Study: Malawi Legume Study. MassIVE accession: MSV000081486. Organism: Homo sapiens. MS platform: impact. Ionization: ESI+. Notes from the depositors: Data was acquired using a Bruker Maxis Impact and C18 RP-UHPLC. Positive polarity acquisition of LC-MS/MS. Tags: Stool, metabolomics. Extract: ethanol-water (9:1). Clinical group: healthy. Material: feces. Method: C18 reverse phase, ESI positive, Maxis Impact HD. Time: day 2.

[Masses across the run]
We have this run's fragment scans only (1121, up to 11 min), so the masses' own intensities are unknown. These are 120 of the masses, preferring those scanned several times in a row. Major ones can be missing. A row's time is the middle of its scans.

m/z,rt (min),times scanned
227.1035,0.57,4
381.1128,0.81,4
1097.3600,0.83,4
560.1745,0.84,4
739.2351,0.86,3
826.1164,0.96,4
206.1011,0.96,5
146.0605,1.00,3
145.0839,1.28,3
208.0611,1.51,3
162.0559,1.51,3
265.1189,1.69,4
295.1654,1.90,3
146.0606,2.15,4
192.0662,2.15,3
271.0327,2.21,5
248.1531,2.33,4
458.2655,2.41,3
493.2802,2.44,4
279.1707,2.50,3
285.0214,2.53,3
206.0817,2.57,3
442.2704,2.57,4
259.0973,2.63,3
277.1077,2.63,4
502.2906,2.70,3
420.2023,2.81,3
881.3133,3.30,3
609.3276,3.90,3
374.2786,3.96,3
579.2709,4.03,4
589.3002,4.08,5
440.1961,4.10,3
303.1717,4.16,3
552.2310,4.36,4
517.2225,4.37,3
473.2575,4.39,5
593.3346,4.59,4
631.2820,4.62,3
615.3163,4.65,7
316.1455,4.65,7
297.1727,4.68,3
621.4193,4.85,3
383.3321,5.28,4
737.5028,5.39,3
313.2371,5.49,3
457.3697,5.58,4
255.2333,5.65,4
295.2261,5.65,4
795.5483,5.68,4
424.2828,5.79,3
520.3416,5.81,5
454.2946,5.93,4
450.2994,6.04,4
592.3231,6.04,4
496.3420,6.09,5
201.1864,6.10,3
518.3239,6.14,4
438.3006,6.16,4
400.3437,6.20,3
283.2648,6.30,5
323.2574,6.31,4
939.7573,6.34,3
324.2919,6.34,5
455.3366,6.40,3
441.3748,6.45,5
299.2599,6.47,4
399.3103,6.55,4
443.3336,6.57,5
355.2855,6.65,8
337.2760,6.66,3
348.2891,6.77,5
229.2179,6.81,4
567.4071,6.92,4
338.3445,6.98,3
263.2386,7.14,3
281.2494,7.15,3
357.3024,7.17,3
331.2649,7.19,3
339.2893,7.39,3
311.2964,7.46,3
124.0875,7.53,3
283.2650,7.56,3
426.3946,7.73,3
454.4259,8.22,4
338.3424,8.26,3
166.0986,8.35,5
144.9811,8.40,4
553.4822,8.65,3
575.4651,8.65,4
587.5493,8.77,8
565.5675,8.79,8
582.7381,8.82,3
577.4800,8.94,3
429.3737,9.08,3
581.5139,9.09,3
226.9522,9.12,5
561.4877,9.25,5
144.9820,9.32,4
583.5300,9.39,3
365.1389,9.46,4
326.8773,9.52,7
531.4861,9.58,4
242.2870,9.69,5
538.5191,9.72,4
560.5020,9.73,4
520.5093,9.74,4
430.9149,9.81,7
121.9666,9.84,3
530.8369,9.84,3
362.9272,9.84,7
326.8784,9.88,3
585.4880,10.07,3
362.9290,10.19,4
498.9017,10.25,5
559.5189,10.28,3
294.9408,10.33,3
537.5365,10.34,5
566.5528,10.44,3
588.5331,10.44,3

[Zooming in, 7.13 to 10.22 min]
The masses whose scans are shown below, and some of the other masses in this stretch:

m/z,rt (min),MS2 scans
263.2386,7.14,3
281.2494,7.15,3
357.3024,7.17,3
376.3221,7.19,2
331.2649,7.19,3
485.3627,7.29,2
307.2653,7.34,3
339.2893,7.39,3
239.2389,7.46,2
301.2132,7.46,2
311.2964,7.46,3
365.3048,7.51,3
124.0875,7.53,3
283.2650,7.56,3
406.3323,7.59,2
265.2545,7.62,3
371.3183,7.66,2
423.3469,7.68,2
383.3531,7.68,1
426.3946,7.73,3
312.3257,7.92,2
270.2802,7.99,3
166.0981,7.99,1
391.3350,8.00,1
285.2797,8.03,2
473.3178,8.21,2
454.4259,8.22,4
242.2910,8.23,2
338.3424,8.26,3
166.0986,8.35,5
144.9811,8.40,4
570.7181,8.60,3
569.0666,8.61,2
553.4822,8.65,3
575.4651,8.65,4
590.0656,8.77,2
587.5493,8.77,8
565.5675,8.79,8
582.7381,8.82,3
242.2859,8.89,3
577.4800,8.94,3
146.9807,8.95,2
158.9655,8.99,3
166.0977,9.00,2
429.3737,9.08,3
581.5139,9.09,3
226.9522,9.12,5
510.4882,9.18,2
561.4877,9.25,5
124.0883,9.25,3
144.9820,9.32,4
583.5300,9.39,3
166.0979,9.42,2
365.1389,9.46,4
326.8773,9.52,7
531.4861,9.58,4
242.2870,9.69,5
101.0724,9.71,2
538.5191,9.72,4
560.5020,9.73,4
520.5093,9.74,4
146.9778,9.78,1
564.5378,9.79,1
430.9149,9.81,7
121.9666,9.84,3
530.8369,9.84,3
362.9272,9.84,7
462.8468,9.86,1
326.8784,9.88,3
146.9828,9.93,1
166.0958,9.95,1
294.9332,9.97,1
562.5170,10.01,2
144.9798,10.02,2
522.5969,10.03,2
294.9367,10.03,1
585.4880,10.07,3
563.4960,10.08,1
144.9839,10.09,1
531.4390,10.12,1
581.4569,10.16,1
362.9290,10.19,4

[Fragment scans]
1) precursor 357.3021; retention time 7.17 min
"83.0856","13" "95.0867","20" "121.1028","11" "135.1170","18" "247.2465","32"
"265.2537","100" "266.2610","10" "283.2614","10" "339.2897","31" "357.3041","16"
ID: C21H41O4+; most likely C21H40O4 as [M+H]+. No structure assigned. Class: Glycerolipids.
Peak formulas, by exact mass: m/z 83.0856 C6H11+; m/z 95.0867 C7H11+; m/z 121.1028 C9H13+; m/z 135.1170 C10H15+; m/z 265.2537 C18H33O+ (C3H8O3 lost); m/z 339.2897 C21H39O3+ (H2O lost); m/z 357.3041 C21H41O4+ (precursor)

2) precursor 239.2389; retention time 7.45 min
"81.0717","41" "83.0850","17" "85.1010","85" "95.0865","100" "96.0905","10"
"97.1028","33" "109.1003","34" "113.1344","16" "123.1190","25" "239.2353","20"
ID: Ion formula C16H31O+; adduct and structure open. Class: Fatty Acyls.
Peak formulas, by exact mass: m/z 81.0717 C6H9+; m/z 83.0850 C6H11+; m/z 85.1010 C6H13+; m/z 95.0865 C7H11+; m/z 97.1028 C7H13+; m/z 109.1003 C8H13+; m/z 113.1344 C8H17+; m/z 123.1190 C9H15+

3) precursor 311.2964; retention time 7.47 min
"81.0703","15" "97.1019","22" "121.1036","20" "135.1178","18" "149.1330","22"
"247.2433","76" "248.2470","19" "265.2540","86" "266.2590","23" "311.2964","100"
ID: C20H39O2+; most likely C20H38O2 as [M+H]+. No structure assigned. Class: Fatty Acyls.
Peak formulas, by exact mass: m/z 81.0703 C6H9+; m/z 97.1019 C7H13+; m/z 135.1178 C10H15+; m/z 149.1330 C11H17+; m/z 247.2433 C18H31+; m/z 265.2540 C18H33O+ (C2H6O lost); m/z 311.2964 C20H39O2+ (precursor)

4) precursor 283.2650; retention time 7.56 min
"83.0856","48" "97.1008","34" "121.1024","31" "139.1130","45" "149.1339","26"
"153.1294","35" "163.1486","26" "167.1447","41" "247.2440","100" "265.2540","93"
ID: Ion formula C18H35O2+; adduct and structure open.
Peak formulas, by exact mass: m/z 83.0856 C6H11+; m/z 97.1008 C7H13+; m/z 121.1024 C9H13+; m/z 139.1130 C9H15O+; m/z 149.1339 C11H17+; m/z 153.1294 C10H17O+; m/z 167.1447 C11H19O+; m/z 247.2440 C18H31+ (2 H2O lost); m/z 265.2540 C18H33O+ (H2O lost)

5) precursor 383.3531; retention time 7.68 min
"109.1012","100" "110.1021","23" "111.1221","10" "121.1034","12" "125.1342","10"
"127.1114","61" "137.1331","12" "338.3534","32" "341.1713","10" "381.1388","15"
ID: Ion formula C24H47O3+; adduct and structure open.
Peak formulas, by exact mass: m/z 109.1012 C8H13+; m/z 121.1034 C9H13+; m/z 125.1342 C9H17+; m/z 127.1114 C8H15O+; m/z 137.1331 C10H17+

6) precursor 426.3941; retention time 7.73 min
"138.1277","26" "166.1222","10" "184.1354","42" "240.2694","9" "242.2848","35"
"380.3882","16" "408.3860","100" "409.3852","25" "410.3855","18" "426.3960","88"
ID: C26H52NO3+; most likely C26H51NO3 as [M+H]+. No structure assigned. Class: Fatty Acyls.
Peak formulas, by exact mass: m/z 138.1277 C9H16N+; m/z 166.1222 C10H16NO+; m/z 184.1354 C10H18NO2+; m/z 240.2694 C16H34N+; m/z 242.2848 C16H36N+; m/z 380.3882 C25H50NO+ (CH2O2 lost); m/z 408.3860 C26H50NO2+ (H2O lost); m/z 426.3960 C26H52NO3+ (precursor)
Structure candidates for C26H51NO3 [M+H]+, most likely first: CCCCCCCCCCCCCCCCNC(=O)CCCCCCCCC(=O)O (in silico) (18%); other (82%)

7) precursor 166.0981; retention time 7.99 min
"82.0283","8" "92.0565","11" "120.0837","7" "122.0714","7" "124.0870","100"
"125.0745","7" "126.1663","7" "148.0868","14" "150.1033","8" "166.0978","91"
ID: C8H12N3O+; most likely C8H11N3O as [M+H]+. No structure assigned.
Peak formulas, by exact mass: m/z 82.0283 C4H4NO+ (C4H8N2 lost); m/z 122.0714 C6H8N3+ (C2H4O lost); m/z 124.0870 C6H10N3+ (C2H2O lost); m/z 148.0868 C8H10N3+ (H2O lost); m/z 166.0978 C8H12N3O+ (precursor)
Structure candidates for C8H11N3O [M+H]+, most likely first: N-(4,6-dimethylpyrimidin-2-yl)acetamide, CC(=O)Nc1nc(C)cc(C)n1 (6%); 1-(4,6-dimethyl-1,3,5-triazin-2-yl)propan-2-one, CC(=O)Cc1nc(C)nc(C)n1 (5%); CC(=O)Nc1cnc(C)nc1C (in silico) (3%); N-(2,5-dimethylpyrimidin-4-yl)acetamide, CC(=O)Nc1nc(C)ncc1C (in silico) (3%); other (83%)

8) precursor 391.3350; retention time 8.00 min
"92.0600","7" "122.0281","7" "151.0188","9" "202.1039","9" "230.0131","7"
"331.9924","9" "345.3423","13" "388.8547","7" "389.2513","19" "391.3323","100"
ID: Best ion formula, uncertain: C27H44Na+. Another ion of the same compound would help confirm this.

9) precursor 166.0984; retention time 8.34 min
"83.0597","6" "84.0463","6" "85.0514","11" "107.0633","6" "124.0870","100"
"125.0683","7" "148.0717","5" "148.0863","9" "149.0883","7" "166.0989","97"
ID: C8H12N3O+; most likely C8H11N3O as [M+H]+. No structure assigned. Class: Organonitrogen compounds.
Peak formulas, by exact mass: m/z 83.0597 C4H7N2+ (C4H5NO lost); m/z 84.0463 C4H6NO+ (C4H6N2 lost); m/z 124.0870 C6H10N3+ (C2H2O lost); m/z 148.0863 C8H10N3+ (H2O lost); m/z 166.0989 C8H12N3O+ (precursor)
Structure candidates for C8H11N3O [M+H]+, most likely first: N-(2,5-dimethylpyrimidin-4-yl)acetamide, CC(=O)Nc1nc(C)ncc1C (in silico) (8%); N-(2,6-dimethylpyrimidin-4-yl)acetamide, CC(=O)Nc1cc(C)nc(C)n1 (in silico) (6%); N-(4,6-dimethylpyrimidin-2-yl)acetamide, CC(=O)Nc1nc(C)cc(C)n1 (6%); other (80%)

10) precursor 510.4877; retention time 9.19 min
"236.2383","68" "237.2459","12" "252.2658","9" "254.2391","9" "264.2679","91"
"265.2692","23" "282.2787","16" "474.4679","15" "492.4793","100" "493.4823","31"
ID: [M+H]+ of Cer 32:1;O2, C32H63NO3 (rule-based lipid annotation).
Peak formulas, by exact mass: m/z 236.2383 C16H30N+; m/z 264.2679 C18H34N+; m/z 282.2787 C18H36NO+; m/z 474.4679 C32H60NO+ (2 H2O lost); m/z 492.4793 C32H62NO2+ (H2O lost)

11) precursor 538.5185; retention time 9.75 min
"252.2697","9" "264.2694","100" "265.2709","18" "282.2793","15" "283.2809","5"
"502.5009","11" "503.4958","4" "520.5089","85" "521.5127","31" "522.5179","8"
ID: Level 3: Cer 18:1;O2/16:0 | C34H67NO3 | [M+H]+. Double-bond positions are not determined.
Peak formulas, by exact mass: m/z 252.2697 C17H34N+; m/z 264.2694 C18H34N+; m/z 282.2793 C18H36NO+; m/z 502.5009 C34H64NO+ (2 H2O lost); m/z 520.5089 C34H66NO2+ (H2O lost)

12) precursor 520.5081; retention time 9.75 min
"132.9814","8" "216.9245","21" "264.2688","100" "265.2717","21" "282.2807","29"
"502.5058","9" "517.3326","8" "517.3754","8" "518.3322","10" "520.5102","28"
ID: Appears at about the same time as scan 11, and the two masses fit one molecule, C34H67NO3, as [M+H]+ there and [M+H-H2O]+ here. The ion is then C34H66NO2+.
Peak formulas, by exact mass: m/z 264.2688 C18H34N+; m/z 282.2807 C18H36NO+; m/z 502.5058 C34H64NO+ (H2O lost); m/z 520.5102 C34H66NO2+ (precursor)

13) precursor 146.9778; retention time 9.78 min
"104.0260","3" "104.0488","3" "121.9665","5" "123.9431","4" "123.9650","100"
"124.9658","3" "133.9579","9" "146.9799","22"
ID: Likely inorganic or metal-containing ion.

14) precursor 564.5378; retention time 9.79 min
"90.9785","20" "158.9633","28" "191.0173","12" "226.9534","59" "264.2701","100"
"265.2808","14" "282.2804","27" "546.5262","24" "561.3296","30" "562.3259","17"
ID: Cer 18:1;O2/18:1, C36H69NO3, [M+H]+; ceramide by its class-specific fragments.
Peak formulas, by exact mass: m/z 264.2701 C18H34N+; m/z 282.2804 C18H36NO+; m/z 546.5262 C36H68NO2+ (H2O lost)

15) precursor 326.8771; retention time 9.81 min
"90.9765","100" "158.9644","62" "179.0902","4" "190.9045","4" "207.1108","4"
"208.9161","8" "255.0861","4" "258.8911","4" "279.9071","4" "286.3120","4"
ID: Likely inorganic or metal-containing ion.

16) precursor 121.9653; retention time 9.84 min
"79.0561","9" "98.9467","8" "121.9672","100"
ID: Likely inorganic or metal-containing ion. This scan alone may not settle the call.

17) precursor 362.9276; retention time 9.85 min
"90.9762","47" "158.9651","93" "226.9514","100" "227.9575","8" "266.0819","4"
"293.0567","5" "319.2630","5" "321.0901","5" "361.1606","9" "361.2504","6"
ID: Likely salt cluster ion.

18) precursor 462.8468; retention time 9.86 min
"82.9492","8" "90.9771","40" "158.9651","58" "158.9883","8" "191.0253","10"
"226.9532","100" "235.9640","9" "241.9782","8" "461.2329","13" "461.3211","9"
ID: Likely inorganic or metal-containing ion. This scan alone may not settle the call.

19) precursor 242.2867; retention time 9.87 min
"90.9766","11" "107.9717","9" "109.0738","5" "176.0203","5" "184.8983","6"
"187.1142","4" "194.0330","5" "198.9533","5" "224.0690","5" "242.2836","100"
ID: Best ion formula, uncertain: C16H36N+. This scan alone may not settle the call.

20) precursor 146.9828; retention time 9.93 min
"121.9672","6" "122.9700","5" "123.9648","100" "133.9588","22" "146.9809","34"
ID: Likely inorganic or metal-containing ion.

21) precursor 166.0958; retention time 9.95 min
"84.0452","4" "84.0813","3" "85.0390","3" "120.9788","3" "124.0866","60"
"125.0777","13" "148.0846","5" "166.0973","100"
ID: C8H12N3O+; most likely C8H11N3O as [M+H]+. No structure assigned.
Peak formulas, by exact mass: m/z 84.0452 C4H6NO+ (C4H6N2 lost); m/z 84.0813 C5H10N+ (C3H2N2O lost); m/z 85.0390 C3H5N2O+ (C5H7N lost); m/z 124.0866 C6H10N3+ (C2H2O lost); m/z 166.0973 C8H12N3O+ (precursor)
Structure candidates for C8H11N3O [M+H]+, most likely first: CC(=O)Nc1ccc(C)c(N)n1 (in silico) (8%); CC(=O)Nc1cc(C)cc(N)n1 (in silico) (4%); CC(=O)Nc1nc(N)ccc1C (in silico) (3%); other (85%)

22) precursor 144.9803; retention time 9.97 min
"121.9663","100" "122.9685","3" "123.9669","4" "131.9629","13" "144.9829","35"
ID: Likely inorganic or metal-containing ion. This scan alone may not settle the call.

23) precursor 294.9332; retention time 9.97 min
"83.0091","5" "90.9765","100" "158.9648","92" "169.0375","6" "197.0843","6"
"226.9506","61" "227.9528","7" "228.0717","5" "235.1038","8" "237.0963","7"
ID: Likely inorganic or metal-containing ion.

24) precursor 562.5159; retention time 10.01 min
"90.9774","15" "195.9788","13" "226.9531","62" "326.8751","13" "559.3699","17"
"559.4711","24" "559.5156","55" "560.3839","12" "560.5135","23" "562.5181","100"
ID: Best ion formula, uncertain: C36H68NO3+. This scan alone may not settle the call. Some main peaks are unassigned, so the spectrum may be mixed.

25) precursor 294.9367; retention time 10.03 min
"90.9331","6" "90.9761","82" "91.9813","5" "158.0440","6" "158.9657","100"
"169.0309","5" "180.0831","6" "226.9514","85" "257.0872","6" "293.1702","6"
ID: Likely salt cluster ion.

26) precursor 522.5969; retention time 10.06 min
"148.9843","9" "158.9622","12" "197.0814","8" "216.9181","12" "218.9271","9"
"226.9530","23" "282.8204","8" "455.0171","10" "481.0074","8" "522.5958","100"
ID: Best ion formula, uncertain: C36H76N+. This scan alone may not settle the call.

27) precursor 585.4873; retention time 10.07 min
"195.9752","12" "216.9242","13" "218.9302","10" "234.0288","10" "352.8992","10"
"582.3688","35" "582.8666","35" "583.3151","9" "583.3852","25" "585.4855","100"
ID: Best ion formula, uncertain: C36H66NaO4+. This scan alone may not settle the call. Some main peaks are unassigned, so the spectrum may be mixed.

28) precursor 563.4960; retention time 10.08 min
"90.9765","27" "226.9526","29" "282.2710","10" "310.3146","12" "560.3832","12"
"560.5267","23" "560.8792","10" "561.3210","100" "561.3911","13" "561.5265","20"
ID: No confident formula. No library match.

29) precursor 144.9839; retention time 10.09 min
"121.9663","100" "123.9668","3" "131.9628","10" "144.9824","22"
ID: Best ion formula, uncertain: C5H2N2NaS+. This scan alone may not settle the call. Some main peaks are unassigned, so the spectrum may be mixed.

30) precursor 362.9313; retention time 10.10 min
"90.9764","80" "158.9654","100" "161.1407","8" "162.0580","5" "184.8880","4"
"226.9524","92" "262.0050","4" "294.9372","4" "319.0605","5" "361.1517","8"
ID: Likely salt cluster ion: C2H9O10SNa6+.

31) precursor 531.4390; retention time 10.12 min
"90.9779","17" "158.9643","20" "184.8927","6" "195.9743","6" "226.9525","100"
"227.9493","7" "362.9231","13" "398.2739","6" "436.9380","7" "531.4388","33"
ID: Best ion formula, uncertain: C32H60NaO4+. Another ion of the same compound would help confirm this. Some main peaks are unassigned, so the spectrum may be mixed.

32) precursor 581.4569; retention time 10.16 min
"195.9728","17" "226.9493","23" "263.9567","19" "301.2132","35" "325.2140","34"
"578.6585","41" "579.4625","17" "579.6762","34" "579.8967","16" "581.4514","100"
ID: Best ion formula, uncertain: C36H62NaO4+. This scan alone may not settle the call.

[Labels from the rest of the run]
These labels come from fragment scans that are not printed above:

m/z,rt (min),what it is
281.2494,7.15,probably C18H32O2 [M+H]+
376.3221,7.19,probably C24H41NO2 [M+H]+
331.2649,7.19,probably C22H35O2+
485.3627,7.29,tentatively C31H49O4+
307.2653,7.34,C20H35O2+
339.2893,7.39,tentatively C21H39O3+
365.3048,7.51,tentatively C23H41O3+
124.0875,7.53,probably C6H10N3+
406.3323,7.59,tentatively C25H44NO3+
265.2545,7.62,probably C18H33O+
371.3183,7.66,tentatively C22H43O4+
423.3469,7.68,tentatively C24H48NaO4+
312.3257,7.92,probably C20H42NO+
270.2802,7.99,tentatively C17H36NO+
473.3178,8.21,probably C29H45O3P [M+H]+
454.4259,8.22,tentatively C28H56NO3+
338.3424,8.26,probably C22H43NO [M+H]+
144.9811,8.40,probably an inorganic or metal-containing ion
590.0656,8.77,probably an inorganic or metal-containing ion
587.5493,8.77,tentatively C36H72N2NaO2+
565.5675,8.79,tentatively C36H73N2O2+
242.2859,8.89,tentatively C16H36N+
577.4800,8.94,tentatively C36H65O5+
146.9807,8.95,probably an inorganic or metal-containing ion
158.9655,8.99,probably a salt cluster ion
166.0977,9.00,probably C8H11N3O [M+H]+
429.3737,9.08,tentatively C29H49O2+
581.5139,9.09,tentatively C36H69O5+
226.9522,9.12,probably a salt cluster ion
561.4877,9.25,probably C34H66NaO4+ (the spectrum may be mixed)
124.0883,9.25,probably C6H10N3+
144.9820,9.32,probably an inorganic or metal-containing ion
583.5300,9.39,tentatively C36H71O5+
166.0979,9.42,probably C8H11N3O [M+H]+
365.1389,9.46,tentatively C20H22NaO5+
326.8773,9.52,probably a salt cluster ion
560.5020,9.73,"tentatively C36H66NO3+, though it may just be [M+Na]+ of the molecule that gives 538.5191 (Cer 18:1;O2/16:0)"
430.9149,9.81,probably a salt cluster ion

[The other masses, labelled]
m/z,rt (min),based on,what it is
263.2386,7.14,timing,probably [M+H-H2O]+ of the molecule that gives 281.2494 (C18H32O2)
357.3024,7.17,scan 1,probably C21H40O4 [M+H]+
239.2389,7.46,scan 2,C16H31O+
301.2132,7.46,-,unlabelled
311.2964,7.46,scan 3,probably C20H38O2 [M+H]+
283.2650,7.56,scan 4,C18H35O2+
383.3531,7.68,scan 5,C24H47O3+
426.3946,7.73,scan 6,probably C26H51NO3 [M+H]+
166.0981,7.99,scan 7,probably C8H11N3O [M+H]+
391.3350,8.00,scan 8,tentatively C27H44Na+
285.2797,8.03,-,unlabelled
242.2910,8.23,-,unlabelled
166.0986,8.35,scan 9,probably C8H11N3O [M+H]+
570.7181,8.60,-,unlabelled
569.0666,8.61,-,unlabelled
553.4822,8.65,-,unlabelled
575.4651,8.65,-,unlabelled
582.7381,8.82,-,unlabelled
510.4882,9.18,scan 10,"Cer 32:1;O2, C32H63NO3 [M+H]+"
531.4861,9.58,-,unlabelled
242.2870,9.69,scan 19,tentatively C16H36N+
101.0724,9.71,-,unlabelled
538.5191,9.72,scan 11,"Cer 18:1;O2/16:0, C34H67NO3 [M+H]+"
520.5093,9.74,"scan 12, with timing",probably [M+H-H2O]+ of the molecule that gives 538.5191 (Cer 18:1;O2/16:0)
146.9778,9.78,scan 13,probably an inorganic or metal-containing ion
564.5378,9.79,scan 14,"Cer 18:1;O2/18:1, C36H69NO3 [M+H]+"
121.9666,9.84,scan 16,probably an inorganic or metal-containing ion
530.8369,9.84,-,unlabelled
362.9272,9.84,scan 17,probably a salt cluster ion
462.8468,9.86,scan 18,probably an inorganic or metal-containing ion
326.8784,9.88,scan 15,probably an inorganic or metal-containing ion
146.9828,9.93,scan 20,probably an inorganic or metal-containing ion
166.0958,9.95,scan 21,probably C8H11N3O [M+H]+
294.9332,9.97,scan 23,probably an inorganic or metal-containing ion
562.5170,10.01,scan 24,tentatively C36H68NO3+ (the spectrum may be mixed)
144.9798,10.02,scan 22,probably an inorganic or metal-containing ion
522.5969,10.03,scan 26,tentatively C36H76N+
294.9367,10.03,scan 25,probably a salt cluster ion
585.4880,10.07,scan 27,tentatively C36H66NaO4+ (the spectrum may be mixed)
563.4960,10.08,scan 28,unlabelled
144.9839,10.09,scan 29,tentatively C5H2N2NaS+ (the spectrum may be mixed)
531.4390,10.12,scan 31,tentatively C32H60NaO4+ (the spectrum may be mixed)
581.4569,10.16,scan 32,tentatively C36H62NaO4+
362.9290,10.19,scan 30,probably a salt cluster ion

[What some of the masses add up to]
- At 7.15 min, 2 masses probably come from one molecule, C18H32O2: 281.2494 [M+H]+ and 263.2386 [M+H-H2O]+.
- At 9.72 min, 2 masses probably come from one molecule, Cer 18:1;O2/16:0 (C34H67NO3): 538.5191 [M+H]+ and 520.5093 [M+H-H2O]+.